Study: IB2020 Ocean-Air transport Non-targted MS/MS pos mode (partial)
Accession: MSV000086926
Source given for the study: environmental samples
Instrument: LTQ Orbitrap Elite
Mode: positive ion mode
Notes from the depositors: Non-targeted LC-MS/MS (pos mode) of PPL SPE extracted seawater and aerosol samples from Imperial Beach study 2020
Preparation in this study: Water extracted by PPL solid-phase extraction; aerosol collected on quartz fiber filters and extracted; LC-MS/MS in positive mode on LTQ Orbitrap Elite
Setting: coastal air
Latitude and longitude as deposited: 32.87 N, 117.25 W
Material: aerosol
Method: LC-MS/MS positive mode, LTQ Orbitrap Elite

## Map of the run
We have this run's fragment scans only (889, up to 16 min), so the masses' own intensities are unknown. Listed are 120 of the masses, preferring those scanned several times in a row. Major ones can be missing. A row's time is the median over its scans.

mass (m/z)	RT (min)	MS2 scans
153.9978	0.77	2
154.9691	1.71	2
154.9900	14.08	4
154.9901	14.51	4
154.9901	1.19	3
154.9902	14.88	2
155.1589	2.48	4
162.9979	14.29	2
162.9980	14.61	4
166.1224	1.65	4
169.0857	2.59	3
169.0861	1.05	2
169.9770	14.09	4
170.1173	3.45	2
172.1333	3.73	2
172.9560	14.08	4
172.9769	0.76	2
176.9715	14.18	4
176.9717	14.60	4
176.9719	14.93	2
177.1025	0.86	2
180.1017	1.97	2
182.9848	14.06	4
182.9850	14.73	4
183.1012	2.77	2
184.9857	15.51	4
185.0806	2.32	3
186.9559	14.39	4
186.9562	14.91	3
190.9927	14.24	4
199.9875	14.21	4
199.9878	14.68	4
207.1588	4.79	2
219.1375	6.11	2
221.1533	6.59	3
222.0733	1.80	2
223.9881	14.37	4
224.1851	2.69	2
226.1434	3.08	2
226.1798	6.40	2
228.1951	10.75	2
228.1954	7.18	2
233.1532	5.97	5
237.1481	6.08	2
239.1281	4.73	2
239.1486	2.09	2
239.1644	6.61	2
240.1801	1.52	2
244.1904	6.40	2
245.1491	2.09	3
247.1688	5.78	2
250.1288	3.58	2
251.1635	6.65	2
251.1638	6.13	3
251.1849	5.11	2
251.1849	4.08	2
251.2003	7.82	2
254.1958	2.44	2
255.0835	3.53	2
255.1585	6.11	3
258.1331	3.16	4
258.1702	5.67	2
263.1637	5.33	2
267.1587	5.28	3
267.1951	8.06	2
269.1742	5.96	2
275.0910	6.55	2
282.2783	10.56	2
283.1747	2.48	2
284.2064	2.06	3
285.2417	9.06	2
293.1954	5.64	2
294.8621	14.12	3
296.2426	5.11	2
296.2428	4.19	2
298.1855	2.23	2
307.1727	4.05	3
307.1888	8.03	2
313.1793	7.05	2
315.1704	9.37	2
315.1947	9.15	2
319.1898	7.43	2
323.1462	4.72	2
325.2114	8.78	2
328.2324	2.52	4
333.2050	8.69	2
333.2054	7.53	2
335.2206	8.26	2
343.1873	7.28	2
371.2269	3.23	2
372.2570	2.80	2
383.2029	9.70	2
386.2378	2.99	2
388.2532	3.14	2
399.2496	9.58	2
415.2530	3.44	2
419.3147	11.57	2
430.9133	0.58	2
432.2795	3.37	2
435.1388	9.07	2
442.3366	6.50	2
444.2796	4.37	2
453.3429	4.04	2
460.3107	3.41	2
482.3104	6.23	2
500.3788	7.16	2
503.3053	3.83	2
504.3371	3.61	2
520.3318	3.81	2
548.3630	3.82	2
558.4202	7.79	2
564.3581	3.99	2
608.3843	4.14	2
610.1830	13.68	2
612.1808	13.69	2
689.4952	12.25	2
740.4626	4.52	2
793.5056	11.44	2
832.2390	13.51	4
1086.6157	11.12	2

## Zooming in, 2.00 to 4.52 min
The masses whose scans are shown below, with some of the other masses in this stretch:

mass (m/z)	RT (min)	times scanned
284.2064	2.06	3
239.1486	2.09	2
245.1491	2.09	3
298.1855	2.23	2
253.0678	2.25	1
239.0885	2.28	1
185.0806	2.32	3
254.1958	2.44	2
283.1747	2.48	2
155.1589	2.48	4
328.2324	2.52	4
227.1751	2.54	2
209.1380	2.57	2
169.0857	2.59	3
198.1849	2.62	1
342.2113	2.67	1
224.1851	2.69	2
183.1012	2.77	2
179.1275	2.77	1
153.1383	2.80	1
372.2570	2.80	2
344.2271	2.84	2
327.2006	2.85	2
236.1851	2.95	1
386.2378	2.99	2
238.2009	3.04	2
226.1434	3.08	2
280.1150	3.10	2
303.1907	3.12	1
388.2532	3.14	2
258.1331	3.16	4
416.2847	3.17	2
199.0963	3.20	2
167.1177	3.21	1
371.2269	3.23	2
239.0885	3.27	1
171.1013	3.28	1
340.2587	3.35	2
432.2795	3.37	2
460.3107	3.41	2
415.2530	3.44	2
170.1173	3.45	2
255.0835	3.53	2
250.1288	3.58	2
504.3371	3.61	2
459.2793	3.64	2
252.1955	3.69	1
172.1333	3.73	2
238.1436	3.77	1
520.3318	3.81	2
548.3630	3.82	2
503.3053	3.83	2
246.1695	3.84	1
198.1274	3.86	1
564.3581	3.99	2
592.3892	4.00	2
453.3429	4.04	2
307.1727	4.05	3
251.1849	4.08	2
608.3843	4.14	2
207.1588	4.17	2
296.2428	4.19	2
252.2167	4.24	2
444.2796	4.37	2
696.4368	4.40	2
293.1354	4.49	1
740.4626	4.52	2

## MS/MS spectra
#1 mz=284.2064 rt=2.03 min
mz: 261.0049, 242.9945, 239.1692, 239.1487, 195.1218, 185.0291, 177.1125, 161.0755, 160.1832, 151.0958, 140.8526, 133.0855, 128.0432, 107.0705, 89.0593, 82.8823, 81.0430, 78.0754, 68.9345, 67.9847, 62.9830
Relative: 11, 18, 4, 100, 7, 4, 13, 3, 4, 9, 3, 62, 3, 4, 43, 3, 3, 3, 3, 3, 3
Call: Ion C12H30NO6+, likely [M+NH4]+ of C12H26O6; structure open. Estimated probability 0.88. Likely class: Organooxygen compounds.
Structure candidates for C12H26O6 [M+NH4]+, most likely first: 3,6,9,12,15-Pentaoxaheptadecan-1-ol, CCOCCOCCOCCOCCOCCO (0.41) | none of these (0.59)
Fragment ions: 89.0593 C4H9O2+ | 133.0855 C6H13O3+ | 151.0958 C6H15O4+ | 195.1218 C8H19O5+ | 239.1487 C10H23O6+

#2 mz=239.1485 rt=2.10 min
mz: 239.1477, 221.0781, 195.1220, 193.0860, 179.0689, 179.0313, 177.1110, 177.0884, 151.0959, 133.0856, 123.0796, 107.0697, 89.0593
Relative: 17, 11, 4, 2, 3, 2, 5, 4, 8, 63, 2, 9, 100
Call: Likely pentaethylene glycol, OCCOCCOCCOCCOCCO or a close isomer (C10H22O6, [M+H]+). Estimated probability 0.81. Likely class: Organooxygen compounds.
Structure candidates for C10H22O6 [M+H]+, most likely first: pentaethylene glycol, OCCOCCOCCOCCOCCO (0.50) | none of these (0.50)
Fragment ions: 89.0593 C4H9O2+ | 107.0697 C4H11O3+ | 133.0856 C6H13O3+ | 151.0959 C6H15O4+ | 177.1110 C8H17O4+ | 239.1477 C10H23O6+ (precursor)

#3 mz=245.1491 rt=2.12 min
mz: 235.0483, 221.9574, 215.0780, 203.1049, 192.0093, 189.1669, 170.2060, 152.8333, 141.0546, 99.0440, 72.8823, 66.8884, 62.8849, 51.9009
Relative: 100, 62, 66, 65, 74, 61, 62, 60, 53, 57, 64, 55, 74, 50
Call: Ion formula probably C11H21N2O4+. A better scan would help confirm this.

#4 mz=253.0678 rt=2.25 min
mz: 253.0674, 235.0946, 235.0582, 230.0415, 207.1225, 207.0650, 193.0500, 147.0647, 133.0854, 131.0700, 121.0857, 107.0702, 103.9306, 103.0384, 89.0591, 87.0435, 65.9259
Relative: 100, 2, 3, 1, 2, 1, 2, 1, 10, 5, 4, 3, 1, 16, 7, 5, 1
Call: Ion C10H14NaO6+, likely [M+Na]+ of C10H14O6; structure open. Estimated probability 0.83.
Fragment ions: 87.0435 C4H7O2+ | 89.0591 C4H9O2+ | 103.0384 C4H7O3+ | 107.0702 C4H11O3+ | 131.0700 C6H11O3+ | 133.0854 C6H13O3+ | 147.0647 C6H11O4+ | 193.0500 C10H9O4+ | 253.0674 C10H14NaO6+ (precursor)

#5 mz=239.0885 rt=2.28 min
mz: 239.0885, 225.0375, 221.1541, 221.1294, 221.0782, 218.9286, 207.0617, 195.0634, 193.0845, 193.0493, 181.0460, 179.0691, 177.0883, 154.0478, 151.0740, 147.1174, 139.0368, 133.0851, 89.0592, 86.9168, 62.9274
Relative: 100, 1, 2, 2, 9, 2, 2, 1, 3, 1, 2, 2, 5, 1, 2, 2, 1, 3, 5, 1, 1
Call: Ion formula probably C10H16NaO5+. Estimated probability 0.82.
Fragment ions: 89.0592 C4H9O2+ | 133.0851 C6H13O3+ | 139.0368 C5H8NaO3+ | 151.0740 C9H11O2+ | 177.0883 C9H14NaO2+ | 179.0691 C10H11O3+ | 181.0460 C7H10NaO4+ | 207.0617 C9H12NaO4+ | 221.0782 C10H14NaO4+ | 239.0885 C10H16NaO5+ (precursor)

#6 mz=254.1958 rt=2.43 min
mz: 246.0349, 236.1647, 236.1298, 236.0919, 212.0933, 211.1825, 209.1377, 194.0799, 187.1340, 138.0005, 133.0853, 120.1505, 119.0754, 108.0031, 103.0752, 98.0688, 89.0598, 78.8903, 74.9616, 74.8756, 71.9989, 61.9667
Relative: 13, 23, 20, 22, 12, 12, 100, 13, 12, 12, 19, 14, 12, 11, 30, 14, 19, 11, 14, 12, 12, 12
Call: Ion formula probably C11H28NO5+. A better scan would help confirm this.

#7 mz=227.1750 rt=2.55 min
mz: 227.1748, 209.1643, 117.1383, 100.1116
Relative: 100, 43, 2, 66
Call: Ion C12H23N2O2+, likely [M+H]+ of C12H22N2O2; structure open. Estimated probability 0.84.
Structure candidates for C12H22N2O2 [M+H]+, most likely first: 1,8-diazacyclotetradecane-2,7-dione, O=C1CCCCC(=O)NCCCCCCN1 (0.38) | none of these (0.62)
Fragment ions: 100.1116 C6H14N+ | 209.1643 C12H21N2O+ | 227.1748 C12H23N2O2+ (precursor)

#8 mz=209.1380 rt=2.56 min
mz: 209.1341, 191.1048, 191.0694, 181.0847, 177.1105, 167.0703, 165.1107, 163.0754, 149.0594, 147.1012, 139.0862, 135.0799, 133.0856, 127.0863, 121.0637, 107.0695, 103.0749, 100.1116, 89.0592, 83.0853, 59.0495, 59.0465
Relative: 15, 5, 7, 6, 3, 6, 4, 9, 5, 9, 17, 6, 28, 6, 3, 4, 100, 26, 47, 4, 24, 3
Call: Tentatively COCCOCCOCCOCCO (C9H20O5, [M+H]+). Estimated probability 0.53.
Structure candidates for C9H20O5 [M+H]+, most likely first: COCCOCCOCCOCCO (0.53) | none of these (0.47)
Fragment ions: 59.0495 C3H7O+ | 89.0592 C4H9O2+ | 103.0749 C5H11O2+ | 133.0856 C6H13O3+ | 147.1012 C7H15O3+

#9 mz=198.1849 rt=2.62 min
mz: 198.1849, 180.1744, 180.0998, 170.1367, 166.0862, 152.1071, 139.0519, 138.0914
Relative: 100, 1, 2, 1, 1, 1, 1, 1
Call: Ion formula probably C12H24NO+.

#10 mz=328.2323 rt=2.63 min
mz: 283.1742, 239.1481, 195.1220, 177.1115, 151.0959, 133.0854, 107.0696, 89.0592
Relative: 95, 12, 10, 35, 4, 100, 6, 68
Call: Ion C14H34NO7+, likely [M+NH4]+ of C14H30O7; structure open. Estimated probability 0.90.
Structure candidates for C14H30O7 [M+NH4]+, most likely first: CCOCCOCCOCCOCCOCCOCCO (0.61) | none of these (0.39)
Fragment ions: 89.0592 C4H9O2+ | 107.0696 C4H11O3+ | 133.0854 C6H13O3+ | 151.0959 C6H15O4+ | 177.1115 C8H17O4+ | 195.1220 C8H19O5+ | 239.1481 C10H23O6+ | 283.1742 C12H27O7+

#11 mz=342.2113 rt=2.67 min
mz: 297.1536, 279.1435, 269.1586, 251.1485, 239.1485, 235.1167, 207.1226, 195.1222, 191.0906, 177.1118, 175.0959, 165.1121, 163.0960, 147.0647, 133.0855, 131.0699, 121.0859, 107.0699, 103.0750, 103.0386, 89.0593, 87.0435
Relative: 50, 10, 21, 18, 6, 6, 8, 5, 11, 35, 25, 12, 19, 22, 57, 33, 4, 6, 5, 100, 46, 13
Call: [M+NH4]+ of C14H28O8; a weak lead is CCOC(=O)COCCOCCOCCOCCOCCO or something close to it. Estimated probability 0.51.
Structure candidates for C14H28O8 [M+NH4]+, most likely first: CCOC(=O)COCCOCCOCCOCCOCCO (0.42) | none of these (0.58)
Fragment ions: 87.0435 C4H7O2+ | 89.0593 C4H9O2+ | 103.0386 C4H7O3+ | 103.0750 C5H11O2+ | 107.0699 C4H11O3+ | 131.0699 C6H11O3+ | 133.0855 C6H13O3+ | 147.0647 C6H11O4+ | 163.0960 C7H15O4+ | 165.1121 C7H17O4+ | 175.0959 C8H15O4+ | 177.1118 C8H17O4+ | 195.1222 C8H19O5+ | 207.1226 C9H19O5+ | 239.1485 C10H23O6+ | 251.1485 C11H23O6+ | 269.1586 C11H25O7+ | 279.1435 C12H23O7+ | 297.1536 C12H25O8+

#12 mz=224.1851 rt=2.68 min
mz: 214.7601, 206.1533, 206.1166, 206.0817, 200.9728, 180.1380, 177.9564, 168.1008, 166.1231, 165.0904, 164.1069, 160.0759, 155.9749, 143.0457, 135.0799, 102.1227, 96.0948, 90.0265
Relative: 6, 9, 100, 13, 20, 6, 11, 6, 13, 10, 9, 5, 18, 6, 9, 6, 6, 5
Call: Unassigned.

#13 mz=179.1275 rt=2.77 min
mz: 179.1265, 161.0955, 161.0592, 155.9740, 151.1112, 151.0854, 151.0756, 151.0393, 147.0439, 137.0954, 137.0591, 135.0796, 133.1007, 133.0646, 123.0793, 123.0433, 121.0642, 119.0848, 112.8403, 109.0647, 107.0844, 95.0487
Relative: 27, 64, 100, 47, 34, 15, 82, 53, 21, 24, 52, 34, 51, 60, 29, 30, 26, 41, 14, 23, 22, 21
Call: Composition C8H19O4+; not identified further.

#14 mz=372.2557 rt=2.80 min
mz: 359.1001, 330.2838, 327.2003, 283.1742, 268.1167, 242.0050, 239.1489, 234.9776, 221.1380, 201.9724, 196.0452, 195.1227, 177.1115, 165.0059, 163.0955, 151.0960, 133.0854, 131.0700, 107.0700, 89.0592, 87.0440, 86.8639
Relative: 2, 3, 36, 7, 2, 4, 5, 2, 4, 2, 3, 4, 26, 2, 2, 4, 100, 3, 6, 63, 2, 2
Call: Small ions: 133.0854 C6H13O3+, 107.0700 C4H11O3+, 89.0592 C4H9O2+.

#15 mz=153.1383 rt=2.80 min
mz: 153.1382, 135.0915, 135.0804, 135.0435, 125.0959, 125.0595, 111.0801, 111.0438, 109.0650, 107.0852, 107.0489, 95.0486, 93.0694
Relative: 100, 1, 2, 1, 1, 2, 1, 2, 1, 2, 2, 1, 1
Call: Ion formula probably C9H17N2+. The call may need more than this one scan.

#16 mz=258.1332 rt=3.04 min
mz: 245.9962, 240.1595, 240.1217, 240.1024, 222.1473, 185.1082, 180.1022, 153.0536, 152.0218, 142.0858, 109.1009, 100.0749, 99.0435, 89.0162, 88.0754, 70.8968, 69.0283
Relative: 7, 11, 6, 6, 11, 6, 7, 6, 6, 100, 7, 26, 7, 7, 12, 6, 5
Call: Composition C12H20NO5+; not identified further. Estimated probability 0.99.
Fragment ions: 88.0754 C4H10NO+ | 99.0435 C5H7O2+ | 100.0749 C5H10NO+ | 109.1009 C8H13+ | 142.0858 C7H12NO2+ | 153.0536 C8H9O3+ | 180.1022 C10H14NO2+ | 240.1217 C12H18NO4+

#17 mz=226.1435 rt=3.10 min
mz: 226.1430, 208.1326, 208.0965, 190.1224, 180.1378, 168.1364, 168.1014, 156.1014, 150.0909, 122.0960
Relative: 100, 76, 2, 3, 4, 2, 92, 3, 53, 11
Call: Ion C12H20NO3+, likely [M+H]+ of C12H19NO3; structure open. Estimated probability 0.87.
Fragment ions: 122.0960 C8H12N+ | 150.0909 C9H12NO+ | 168.1014 C9H14NO2+ | 180.1378 C11H18NO+ | 208.1326 C12H18NO2+ | 226.1430 C12H20NO3+ (precursor)

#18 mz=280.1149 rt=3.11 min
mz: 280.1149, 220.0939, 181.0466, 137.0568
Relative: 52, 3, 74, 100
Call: Ion C12H19NNaO5+, likely [M+Na]+ of C12H19NO5; structure open. Estimated probability 0.76. Likely class: Carboxylic acids and derivatives.
Fragment ions: 137.0568 C6H10NaO2+ | 181.0466 C7H10NaO4+ | 280.1149 C12H19NNaO5+ (precursor)

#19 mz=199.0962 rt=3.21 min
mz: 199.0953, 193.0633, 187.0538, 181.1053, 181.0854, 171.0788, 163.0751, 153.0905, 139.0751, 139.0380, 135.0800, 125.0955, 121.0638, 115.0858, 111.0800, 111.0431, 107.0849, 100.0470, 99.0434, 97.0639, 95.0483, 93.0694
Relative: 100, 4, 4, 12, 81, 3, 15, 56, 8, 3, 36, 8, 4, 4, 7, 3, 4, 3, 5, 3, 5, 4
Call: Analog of Terrein (CC=CC1=CC(=O)C(O)C1O); mass difference +44.0262, +C2H4O. Ion C10H15O4+, neutral C10H14O4. Treat the relationship as a lead only.
Fragment ions: 93.0694 C7H9+ | 95.0483 C6H7O+ | 111.0431 C6H7O2+ | 125.0955 C8H13O+ | 135.0800 C9H11O+ | 139.0751 C8H11O2+ | 153.0905 C9H13O2+ | 163.0751 C10H11O2+ | 181.0854 C10H13O3+ | 199.0953 C10H15O4+ (precursor)

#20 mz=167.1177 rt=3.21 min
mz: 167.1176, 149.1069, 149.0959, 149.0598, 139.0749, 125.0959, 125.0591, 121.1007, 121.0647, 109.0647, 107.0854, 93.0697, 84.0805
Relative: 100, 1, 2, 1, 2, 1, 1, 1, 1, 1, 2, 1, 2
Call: Ion C9H15N2O+, likely [M+H]+ of C9H14N2O; structure open. Estimated probability 0.86.
Fragment ions: 84.0805 C5H10N+ | 93.0697 C7H9+ | 107.0854 C8H11+ | 109.0647 C7H9O+ | 121.0647 C8H9O+ | 125.0959 C8H13O+ | 149.1069 C9H13N2+ | 167.1176 C9H15N2O+ (precursor)

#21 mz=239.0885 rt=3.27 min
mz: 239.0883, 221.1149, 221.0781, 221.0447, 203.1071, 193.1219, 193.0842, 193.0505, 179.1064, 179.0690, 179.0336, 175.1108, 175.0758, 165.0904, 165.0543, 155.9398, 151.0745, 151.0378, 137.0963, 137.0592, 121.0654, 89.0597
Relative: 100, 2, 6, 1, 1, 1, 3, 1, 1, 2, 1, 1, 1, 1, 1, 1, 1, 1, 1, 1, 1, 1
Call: Composition C10H16NaO5+; not identified further. Another ion of the same compound would help confirm this. Estimated probability 0.98.
Fragment ions: 89.0597 C4H9O2+ | 121.0654 C8H9O+ | 137.0592 C8H9O2+ | 137.0963 C9H13O+ | 151.0378 C8H7O3+ | 151.0745 C9H11O2+ | 165.0543 C9H9O3+ | 165.0904 C10H13O2+ | 179.0690 C10H11O3+ | 221.0781 C10H14NaO4+ | 239.0883 C10H16NaO5+ (precursor)

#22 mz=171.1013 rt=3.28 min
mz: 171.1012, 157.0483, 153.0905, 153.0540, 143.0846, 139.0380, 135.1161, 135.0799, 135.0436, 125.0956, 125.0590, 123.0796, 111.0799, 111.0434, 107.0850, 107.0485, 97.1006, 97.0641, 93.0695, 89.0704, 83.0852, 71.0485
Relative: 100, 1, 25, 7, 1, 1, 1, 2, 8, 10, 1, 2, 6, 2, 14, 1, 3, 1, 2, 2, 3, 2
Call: Ion C9H15O3+, likely [M+H]+ of C9H14O3; structure open. Estimated probability 0.85.
Fragment ions: 71.0485 C4H7O+ | 83.0852 C6H11+ | 93.0695 C7H9+ | 97.0641 C6H9O+ | 97.1006 C7H13+ | 107.0485 C7H7O+ | 107.0850 C8H11+ | 111.0434 C6H7O2+ | 111.0799 C7H11O+ | 123.0796 C8H11O+ | 125.0590 C7H9O2+ | 125.0956 C8H13O+ | 135.0799 C9H11O+ | 153.0905 C9H13O2+ | 171.1012 C9H15O3+ (precursor)

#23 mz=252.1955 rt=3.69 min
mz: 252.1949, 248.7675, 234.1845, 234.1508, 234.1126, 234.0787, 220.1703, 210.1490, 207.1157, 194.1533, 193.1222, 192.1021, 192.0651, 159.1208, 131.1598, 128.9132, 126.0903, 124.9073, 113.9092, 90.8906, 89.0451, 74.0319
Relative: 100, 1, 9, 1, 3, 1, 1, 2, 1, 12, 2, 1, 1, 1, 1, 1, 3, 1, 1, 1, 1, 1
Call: Neutral losses: H2O to 234.1845, CH4O to 220.1703, C3H6 to 210.1490, C3H9N to 193.1222. Formula candidates: C15H26NO2+, score 0.92. If right, neutral C15H25NO2, [M+H]+. Under C15H26NO2+: fragment formulas: 234.1845 C15H24NO+, 210.1490 C12H20NO2+, 194.1533 C12H20NO+, 193.1222 C12H17O2+, 126.0903 C7H12NO+.

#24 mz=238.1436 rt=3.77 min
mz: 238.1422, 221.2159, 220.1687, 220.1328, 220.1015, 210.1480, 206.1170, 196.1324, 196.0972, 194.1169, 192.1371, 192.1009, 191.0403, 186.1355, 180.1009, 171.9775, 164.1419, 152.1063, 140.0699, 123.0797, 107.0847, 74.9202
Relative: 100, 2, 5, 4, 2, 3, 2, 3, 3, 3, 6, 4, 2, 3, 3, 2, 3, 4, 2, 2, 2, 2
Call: Composition C13H20NO3+; not identified further. Estimated probability 0.94.
Fragment ions: 107.0847 C8H11+ | 123.0797 C8H11O+ | 140.0699 C7H10NO2+ | 152.1063 C9H14NO+ | 180.1009 C10H14NO2+ | 192.1009 C11H14NO2+ | 192.1371 C12H18NO+ | 194.1169 C11H16NO2+ | 196.0972 C10H14NO3+ | 196.1324 C11H18NO2+ | 206.1170 C12H16NO2+ | 210.1480 C12H20NO2+ | 220.1328 C13H18NO2+ | 238.1422 C13H20NO3+ (precursor)

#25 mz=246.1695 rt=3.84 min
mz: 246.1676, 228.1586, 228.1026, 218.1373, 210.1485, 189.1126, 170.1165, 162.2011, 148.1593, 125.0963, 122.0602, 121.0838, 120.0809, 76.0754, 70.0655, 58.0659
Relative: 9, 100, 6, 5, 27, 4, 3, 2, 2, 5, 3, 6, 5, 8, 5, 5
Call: Composition C12H24NO4+; not identified further. Estimated probability 1.00. Likely class: Fatty Acyls.
Fragment ions: 58.0659 C3H8N+ | 70.0655 C4H8N+ | 76.0754 C3H10NO+ | 120.0809 C8H10N+ | 125.0963 C8H13O+ | 210.1485 C12H20NO2+ | 218.1373 C10H20NO4+ | 228.1586 C12H22NO3+ | 246.1676 C12H24NO4+ (precursor)

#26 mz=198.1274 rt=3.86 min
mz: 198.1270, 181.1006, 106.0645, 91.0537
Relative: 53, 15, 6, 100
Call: Composition C14H16N+; not identified further. Estimated probability 1.00. Likely class: Benzene and substituted derivatives.
Fragment ions: 91.0537 C7H7+ | 106.0645 C7H8N+ | 181.1006 C14H13+ | 198.1270 C14H16N+ (precursor)

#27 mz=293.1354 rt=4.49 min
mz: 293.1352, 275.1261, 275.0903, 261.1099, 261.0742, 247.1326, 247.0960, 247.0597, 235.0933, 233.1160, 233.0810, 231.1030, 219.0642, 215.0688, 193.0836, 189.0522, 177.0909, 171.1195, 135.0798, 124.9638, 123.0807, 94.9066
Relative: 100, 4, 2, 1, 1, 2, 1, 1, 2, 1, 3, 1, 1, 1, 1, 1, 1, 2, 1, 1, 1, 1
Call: Ion formula probably C14H22NaO5+.

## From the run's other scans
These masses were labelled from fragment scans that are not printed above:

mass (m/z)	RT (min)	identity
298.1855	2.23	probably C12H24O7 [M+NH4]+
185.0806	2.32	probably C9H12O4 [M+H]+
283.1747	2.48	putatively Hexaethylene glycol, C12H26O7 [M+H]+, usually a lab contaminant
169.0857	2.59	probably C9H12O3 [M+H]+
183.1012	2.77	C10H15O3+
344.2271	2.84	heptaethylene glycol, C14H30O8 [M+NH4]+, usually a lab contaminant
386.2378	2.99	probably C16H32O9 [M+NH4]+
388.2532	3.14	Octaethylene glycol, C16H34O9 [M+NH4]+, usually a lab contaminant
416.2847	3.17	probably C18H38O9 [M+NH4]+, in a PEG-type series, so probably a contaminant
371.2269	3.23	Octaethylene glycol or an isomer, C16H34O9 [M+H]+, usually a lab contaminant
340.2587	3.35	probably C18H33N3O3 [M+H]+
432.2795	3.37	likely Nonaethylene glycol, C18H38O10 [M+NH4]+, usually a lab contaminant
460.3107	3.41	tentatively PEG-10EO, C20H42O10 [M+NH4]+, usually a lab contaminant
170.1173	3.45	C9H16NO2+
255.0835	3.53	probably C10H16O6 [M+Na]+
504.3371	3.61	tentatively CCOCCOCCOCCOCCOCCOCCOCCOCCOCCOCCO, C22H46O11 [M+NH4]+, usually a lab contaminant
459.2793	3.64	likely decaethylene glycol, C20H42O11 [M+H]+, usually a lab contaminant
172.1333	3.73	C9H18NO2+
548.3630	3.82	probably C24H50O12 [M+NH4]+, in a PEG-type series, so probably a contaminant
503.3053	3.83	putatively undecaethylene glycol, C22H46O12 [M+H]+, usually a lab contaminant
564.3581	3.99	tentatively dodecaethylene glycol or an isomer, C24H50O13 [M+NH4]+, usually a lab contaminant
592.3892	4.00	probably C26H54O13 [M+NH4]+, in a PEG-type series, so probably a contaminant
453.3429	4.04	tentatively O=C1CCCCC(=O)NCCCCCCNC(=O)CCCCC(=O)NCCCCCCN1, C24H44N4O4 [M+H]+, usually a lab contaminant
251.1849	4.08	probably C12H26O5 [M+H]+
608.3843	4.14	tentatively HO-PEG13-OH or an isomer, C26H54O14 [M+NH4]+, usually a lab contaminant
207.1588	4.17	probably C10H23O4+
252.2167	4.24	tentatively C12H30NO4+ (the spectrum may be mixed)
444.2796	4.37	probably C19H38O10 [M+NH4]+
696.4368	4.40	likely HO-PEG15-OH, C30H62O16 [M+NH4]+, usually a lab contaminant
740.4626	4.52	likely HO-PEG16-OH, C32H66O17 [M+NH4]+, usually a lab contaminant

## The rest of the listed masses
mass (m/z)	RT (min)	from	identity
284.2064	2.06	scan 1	probably C12H26O6 [M+NH4]+
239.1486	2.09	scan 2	likely pentaethylene glycol or an isomer, C10H22O6 [M+H]+, usually a lab contaminant
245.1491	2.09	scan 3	tentatively C11H21N2O4+
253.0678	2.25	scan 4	probably C10H14O6 [M+Na]+
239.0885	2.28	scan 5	tentatively C10H16NaO5+
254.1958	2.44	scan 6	tentatively C11H28NO5+
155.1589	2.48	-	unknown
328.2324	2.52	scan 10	probably C14H30O7 [M+NH4]+
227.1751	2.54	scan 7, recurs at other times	probably C12H22N2O2 [M+H]+ (perhaps background, or a peak's tail)
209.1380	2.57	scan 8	tentatively COCCOCCOCCOCCO, C9H20O5 [M+H]+, usually a lab contaminant
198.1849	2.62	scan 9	tentatively C12H24NO+
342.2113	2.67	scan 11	tentatively CCOC(=O)COCCOCCOCCOCCOCCO or an isomer, C14H28O8 [M+NH4]+, usually a lab contaminant
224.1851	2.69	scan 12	unknown
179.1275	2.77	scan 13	probably C8H19O4+
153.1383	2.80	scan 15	tentatively C9H17N2+
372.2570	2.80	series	likely a PEG-type polymer or detergent, one of a series with steps of C2H4O
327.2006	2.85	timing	probably [M+H]+ of the molecule that gives 344.2271 (heptaethylene glycol), usually a lab contaminant
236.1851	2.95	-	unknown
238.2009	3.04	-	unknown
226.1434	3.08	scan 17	probably C12H19NO3 [M+H]+
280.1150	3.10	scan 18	probably C12H19NO5 [M+Na]+
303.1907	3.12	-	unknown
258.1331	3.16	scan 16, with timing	probably [M+H]+ of the molecule that gives 280.1150 (C12H19NO5)
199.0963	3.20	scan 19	C10H15O4+
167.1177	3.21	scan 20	probably C9H14N2O [M+H]+
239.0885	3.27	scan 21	probably C10H16NaO5+
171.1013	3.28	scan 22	probably C9H14O3 [M+H]+
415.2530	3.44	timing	probably [M+H]+ of the molecule that gives 432.2795 (likely Nonaethylene glycol), usually a lab contaminant
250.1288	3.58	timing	probably [M+NH4]+ of the molecule that gives 255.0835 (C10H16O6)
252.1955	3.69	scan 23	unknown
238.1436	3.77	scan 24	C13H20NO3+
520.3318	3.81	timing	probably [M+NH4]+ of the molecule that gives 503.3053 (putatively undecaethylene glycol), usually a lab contaminant
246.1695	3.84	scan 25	C12H24NO4+
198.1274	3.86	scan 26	C14H16N+
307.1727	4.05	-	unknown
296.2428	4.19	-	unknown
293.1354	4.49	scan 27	tentatively C14H22NaO5+

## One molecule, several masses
- At 2.84 min, 2 masses probably come from one molecule, heptaethylene glycol (C14H30O8), usually a lab contaminant: 344.2271 [M+NH4]+ and 327.2006 [M+H]+.
- At 3.10 min, 2 masses probably come from one molecule, C12H19NO5: 280.1150 [M+Na]+ and 258.1331 [M+H]+.
- At 3.37 min, 2 masses probably come from one molecule, likely Nonaethylene glycol (C18H38O10), usually a lab contaminant: 432.2795 [M+NH4]+ and 415.2530 [M+H]+.
- At 3.53 min, 2 masses probably come from one molecule, C10H16O6: 255.0835 [M+Na]+ and 250.1288 [M+NH4]+.
- At 3.83 min, 2 masses probably come from one molecule, putatively undecaethylene glycol (C22H46O12), usually a lab contaminant: 503.3053 [M+H]+ and 520.3318 [M+NH4]+.